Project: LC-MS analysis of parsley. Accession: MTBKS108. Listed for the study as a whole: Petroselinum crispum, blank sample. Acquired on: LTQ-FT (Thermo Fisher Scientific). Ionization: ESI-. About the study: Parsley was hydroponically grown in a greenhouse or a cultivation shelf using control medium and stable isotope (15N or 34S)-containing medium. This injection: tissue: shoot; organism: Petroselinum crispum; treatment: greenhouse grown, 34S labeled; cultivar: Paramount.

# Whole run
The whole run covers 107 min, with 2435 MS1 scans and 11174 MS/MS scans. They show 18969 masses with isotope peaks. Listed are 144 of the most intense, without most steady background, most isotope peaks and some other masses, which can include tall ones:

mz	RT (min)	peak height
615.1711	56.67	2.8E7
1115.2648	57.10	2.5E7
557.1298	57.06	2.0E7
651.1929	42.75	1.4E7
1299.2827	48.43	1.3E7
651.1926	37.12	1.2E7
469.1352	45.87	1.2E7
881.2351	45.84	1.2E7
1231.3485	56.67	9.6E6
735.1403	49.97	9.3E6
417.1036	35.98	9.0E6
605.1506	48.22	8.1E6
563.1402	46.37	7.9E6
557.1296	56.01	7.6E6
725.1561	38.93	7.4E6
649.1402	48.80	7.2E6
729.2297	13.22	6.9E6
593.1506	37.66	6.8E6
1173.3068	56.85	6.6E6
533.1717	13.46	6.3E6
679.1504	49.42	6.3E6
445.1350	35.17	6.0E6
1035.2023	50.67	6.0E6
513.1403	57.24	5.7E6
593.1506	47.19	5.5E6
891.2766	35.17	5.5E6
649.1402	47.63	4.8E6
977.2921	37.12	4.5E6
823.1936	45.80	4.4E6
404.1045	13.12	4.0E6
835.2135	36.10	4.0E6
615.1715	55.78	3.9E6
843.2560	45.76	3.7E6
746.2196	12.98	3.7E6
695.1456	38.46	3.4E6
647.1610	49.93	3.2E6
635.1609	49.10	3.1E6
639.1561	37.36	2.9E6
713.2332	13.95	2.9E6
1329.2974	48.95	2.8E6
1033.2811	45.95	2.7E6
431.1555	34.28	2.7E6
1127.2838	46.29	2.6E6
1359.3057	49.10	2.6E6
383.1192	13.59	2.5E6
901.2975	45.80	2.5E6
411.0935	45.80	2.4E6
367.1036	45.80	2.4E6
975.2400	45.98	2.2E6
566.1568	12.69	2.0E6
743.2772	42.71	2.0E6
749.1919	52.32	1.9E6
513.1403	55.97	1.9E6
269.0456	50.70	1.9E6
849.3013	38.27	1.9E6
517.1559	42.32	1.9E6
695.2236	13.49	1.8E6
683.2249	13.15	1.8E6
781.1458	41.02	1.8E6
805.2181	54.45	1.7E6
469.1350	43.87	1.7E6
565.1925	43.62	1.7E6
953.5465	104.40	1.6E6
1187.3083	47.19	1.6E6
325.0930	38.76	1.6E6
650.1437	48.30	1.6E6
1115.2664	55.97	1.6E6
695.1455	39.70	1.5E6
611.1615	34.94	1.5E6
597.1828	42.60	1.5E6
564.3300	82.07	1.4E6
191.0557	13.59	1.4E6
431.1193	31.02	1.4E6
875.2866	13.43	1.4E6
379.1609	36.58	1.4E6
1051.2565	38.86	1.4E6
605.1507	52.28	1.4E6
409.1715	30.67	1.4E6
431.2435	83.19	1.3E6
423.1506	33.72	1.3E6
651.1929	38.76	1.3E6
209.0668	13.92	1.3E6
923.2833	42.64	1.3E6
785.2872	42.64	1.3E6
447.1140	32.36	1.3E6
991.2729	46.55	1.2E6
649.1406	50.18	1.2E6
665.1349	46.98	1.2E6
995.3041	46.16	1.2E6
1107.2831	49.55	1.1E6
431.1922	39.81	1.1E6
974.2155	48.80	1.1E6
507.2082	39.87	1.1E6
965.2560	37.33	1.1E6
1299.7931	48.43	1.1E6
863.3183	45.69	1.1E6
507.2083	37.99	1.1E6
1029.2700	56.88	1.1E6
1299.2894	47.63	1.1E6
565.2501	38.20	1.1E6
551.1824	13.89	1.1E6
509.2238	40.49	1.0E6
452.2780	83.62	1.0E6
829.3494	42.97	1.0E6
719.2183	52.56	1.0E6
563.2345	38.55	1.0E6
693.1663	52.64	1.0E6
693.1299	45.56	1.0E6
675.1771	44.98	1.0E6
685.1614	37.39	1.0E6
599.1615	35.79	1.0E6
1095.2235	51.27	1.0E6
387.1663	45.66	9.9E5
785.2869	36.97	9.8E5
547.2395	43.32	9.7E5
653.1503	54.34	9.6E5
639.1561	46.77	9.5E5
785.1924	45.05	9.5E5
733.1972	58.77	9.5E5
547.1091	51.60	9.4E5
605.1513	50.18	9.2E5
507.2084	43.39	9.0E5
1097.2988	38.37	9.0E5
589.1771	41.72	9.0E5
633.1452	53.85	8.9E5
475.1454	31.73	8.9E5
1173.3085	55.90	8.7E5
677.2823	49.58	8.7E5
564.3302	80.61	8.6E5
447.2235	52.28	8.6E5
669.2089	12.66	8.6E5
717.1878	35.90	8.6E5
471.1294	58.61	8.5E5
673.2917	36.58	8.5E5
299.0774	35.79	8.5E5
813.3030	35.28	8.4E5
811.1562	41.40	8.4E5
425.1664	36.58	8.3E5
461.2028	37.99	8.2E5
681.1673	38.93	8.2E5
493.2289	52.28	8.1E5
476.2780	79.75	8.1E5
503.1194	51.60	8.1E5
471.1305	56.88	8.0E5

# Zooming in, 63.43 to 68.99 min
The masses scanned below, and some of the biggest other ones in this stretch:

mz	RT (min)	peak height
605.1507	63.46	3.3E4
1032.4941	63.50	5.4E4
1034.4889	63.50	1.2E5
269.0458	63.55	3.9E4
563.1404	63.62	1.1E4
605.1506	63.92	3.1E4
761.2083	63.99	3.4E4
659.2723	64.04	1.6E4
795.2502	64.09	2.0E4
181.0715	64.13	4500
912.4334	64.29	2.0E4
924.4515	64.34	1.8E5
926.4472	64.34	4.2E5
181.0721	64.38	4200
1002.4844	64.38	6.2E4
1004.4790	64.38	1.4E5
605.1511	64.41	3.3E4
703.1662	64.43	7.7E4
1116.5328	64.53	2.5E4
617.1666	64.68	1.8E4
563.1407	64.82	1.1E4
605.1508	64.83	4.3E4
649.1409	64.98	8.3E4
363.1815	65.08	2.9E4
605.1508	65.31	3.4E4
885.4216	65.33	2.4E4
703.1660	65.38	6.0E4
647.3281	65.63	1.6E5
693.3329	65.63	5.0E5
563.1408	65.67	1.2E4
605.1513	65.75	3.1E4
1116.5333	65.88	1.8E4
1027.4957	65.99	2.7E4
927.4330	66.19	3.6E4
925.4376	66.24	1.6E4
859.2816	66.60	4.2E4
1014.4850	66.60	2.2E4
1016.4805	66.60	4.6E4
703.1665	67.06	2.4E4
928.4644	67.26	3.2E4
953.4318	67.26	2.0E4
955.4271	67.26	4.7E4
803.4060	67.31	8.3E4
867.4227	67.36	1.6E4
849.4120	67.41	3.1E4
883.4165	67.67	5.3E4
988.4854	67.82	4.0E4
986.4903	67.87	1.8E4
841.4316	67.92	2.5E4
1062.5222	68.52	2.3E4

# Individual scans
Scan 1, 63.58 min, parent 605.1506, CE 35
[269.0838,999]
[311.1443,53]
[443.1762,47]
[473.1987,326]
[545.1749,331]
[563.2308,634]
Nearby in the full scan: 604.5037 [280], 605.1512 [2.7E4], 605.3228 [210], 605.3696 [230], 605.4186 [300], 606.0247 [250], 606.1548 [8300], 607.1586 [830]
Ion formula C28H29O15-; adduct and structure open. This scan alone may not settle the call. Some main peaks are unassigned, so the spectrum may be mixed.

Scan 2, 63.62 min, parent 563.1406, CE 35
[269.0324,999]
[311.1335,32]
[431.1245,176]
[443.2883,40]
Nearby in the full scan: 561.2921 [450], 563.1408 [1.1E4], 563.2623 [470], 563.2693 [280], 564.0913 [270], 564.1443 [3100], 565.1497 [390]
Ion formula C26H27O14-; adduct and structure open. This scan alone may not settle the call.

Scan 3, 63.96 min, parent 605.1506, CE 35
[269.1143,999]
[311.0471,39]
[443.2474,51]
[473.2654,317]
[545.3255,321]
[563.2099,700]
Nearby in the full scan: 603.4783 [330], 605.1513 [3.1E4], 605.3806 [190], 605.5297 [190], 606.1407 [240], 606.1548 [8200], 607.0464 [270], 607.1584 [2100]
Ion formula C28H29O15-; adduct and structure open. This scan alone may not settle the call. Some main peaks are unassigned, so the spectrum may be mixed.

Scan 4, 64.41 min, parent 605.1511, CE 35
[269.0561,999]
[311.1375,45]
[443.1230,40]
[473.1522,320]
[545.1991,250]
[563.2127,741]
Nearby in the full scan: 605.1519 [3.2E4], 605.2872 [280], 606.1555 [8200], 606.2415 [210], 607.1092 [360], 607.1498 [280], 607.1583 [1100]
Ion formula C28H29O15-; adduct and structure open. This scan alone may not settle the call. Some main peaks are unassigned, so the spectrum may be mixed.

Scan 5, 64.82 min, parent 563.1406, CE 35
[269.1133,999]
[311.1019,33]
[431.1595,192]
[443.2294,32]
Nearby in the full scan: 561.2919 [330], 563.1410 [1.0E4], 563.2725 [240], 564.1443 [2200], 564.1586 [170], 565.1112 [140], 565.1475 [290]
Best ion formula, uncertain: C26H27O14-. Another ion of the same compound would help confirm this. Some main peaks are unassigned, so the spectrum may be mixed.

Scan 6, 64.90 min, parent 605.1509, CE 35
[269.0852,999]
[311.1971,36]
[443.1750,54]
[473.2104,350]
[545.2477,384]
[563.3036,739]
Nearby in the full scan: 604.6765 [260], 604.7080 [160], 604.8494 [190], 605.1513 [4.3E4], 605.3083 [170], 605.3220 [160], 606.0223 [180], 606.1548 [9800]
Ion formula C28H29O15-; adduct and structure open. This scan alone may not settle the call. Some main peaks are unassigned, so the spectrum may be mixed.

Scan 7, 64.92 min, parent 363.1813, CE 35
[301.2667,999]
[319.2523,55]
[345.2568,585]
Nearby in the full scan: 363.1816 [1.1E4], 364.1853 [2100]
Best ion formula, uncertain: C20H27O6-. Some main peaks are unassigned, so the spectrum may be mixed.

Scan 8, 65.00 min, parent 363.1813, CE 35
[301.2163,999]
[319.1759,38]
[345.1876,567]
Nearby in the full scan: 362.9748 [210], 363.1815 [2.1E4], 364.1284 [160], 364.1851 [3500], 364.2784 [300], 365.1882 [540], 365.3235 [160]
Ion formula C20H27O6-; adduct and structure open. This scan alone may not settle the call. Some main peaks are unassigned, so the spectrum may be mixed.

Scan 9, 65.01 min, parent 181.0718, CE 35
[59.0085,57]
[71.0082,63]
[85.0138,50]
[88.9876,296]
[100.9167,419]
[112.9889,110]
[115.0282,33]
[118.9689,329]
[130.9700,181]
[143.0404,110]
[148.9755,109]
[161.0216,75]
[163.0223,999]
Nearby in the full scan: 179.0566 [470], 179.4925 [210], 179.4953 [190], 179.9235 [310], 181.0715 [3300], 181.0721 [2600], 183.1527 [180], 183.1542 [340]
Best ion formula, uncertain: C6H13O6-. Some main peaks are unassigned, so the spectrum may be mixed.

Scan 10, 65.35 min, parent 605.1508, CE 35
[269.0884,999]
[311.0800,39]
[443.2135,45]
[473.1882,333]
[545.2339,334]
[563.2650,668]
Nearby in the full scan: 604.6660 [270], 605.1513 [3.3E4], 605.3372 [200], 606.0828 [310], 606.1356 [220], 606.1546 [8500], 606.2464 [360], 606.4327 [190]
Ion formula C28H29O15-; adduct and structure open. This scan alone may not settle the call. Some main peaks are unassigned, so the spectrum may be mixed.

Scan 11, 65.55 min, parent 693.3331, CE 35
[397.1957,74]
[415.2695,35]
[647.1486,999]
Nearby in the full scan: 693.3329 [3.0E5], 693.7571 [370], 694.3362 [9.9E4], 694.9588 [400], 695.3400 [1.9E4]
Best ion formula, uncertain: C32H53O16-. This scan alone may not settle the call. Some main peaks are unassigned, so the spectrum may be mixed.

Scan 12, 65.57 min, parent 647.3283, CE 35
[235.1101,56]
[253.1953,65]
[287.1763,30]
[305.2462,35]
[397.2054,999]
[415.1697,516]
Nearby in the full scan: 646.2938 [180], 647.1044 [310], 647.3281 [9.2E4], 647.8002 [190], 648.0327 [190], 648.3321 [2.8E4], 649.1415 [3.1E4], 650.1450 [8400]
Best ion formula, uncertain: C31H51O14-. Another ion of the same compound would help confirm this.

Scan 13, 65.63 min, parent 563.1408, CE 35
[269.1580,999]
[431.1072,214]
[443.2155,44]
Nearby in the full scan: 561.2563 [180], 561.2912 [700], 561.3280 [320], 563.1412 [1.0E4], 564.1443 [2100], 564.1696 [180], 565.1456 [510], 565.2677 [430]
Best ion formula, uncertain: C26H27O14-. This scan alone may not settle the call.

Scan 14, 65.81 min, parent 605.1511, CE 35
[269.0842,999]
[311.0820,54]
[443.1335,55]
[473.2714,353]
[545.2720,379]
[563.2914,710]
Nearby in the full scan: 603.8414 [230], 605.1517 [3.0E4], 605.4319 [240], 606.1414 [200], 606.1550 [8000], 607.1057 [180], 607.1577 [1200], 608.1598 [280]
Ion formula C28H29O15-; adduct and structure open. This scan alone may not settle the call. Some main peaks are unassigned, so the spectrum may be mixed.

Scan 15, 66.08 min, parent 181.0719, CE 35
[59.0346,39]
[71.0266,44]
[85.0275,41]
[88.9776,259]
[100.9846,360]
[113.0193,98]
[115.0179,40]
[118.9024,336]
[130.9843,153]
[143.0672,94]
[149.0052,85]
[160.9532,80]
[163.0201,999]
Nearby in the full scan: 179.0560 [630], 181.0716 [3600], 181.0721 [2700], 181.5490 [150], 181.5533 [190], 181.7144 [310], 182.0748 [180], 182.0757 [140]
Best ion formula, uncertain: C6H13O6-. Some main peaks are unassigned, so the spectrum may be mixed.

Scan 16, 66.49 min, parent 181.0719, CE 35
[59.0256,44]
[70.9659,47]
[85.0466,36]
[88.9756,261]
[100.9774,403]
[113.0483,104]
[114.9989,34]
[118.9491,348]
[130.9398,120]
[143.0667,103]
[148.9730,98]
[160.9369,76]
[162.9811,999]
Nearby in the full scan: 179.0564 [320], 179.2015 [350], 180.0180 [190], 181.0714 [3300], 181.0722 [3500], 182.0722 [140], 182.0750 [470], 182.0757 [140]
Ion formula C6H13O6-; adduct and structure open. This scan alone may not settle the call. Some main peaks are unassigned, so the spectrum may be mixed.

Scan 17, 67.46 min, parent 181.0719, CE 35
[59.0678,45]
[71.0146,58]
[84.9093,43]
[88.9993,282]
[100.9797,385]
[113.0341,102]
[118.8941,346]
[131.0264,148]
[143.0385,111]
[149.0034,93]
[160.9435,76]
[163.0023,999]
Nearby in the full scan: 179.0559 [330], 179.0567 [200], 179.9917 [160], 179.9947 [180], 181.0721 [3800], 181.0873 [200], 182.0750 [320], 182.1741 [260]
Ion formula C6H13O6-; adduct and structure open. This scan alone may not settle the call. Some main peaks are unassigned, so the spectrum may be mixed.

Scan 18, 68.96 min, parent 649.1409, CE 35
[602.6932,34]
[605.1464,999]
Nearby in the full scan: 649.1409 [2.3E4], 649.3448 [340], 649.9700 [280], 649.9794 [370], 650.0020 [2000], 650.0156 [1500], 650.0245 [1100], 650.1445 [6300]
Best ion formula, uncertain: C29H29O17-. This scan alone may not settle the call.

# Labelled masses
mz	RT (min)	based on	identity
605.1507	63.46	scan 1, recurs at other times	probably C28H29O15- (the spectrum may be mixed) (perhaps background, or a peak's tail)
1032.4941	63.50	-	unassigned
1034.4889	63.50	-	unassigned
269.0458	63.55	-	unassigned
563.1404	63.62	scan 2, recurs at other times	probably C26H27O14- (perhaps background, or a peak's tail)
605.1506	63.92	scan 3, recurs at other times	probably C28H29O15- (the spectrum may be mixed) (perhaps background, or a peak's tail)
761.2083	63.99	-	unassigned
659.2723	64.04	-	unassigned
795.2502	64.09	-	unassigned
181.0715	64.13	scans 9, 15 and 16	tentatively C6H13O6- (the spectrum may be mixed)
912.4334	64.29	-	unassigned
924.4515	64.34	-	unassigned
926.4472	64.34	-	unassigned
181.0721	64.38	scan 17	probably C6H13O6- (the spectrum may be mixed)
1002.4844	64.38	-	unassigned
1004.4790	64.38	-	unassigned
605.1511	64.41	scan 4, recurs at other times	probably C28H29O15- (the spectrum may be mixed) (perhaps background, or a peak's tail)
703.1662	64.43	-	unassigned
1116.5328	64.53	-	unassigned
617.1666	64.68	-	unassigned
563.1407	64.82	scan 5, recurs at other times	tentatively C26H27O14- (the spectrum may be mixed) (perhaps background, or a peak's tail)
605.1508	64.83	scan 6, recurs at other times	probably C28H29O15- (the spectrum may be mixed) (perhaps background, or a peak's tail)
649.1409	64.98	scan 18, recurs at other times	tentatively C29H29O17- (perhaps background, or a peak's tail)
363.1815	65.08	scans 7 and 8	tentatively C20H27O6- (the spectrum may be mixed)
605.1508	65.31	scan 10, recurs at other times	probably C28H29O15- (the spectrum may be mixed) (perhaps background, or a peak's tail)
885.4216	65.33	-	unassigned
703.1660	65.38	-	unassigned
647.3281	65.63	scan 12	tentatively C31H51O14-
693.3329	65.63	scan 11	tentatively C32H53O16- (the spectrum may be mixed)
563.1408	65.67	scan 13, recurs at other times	tentatively C26H27O14- (perhaps background, or a peak's tail)
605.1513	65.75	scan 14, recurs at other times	probably C28H29O15- (the spectrum may be mixed) (perhaps background, or a peak's tail)
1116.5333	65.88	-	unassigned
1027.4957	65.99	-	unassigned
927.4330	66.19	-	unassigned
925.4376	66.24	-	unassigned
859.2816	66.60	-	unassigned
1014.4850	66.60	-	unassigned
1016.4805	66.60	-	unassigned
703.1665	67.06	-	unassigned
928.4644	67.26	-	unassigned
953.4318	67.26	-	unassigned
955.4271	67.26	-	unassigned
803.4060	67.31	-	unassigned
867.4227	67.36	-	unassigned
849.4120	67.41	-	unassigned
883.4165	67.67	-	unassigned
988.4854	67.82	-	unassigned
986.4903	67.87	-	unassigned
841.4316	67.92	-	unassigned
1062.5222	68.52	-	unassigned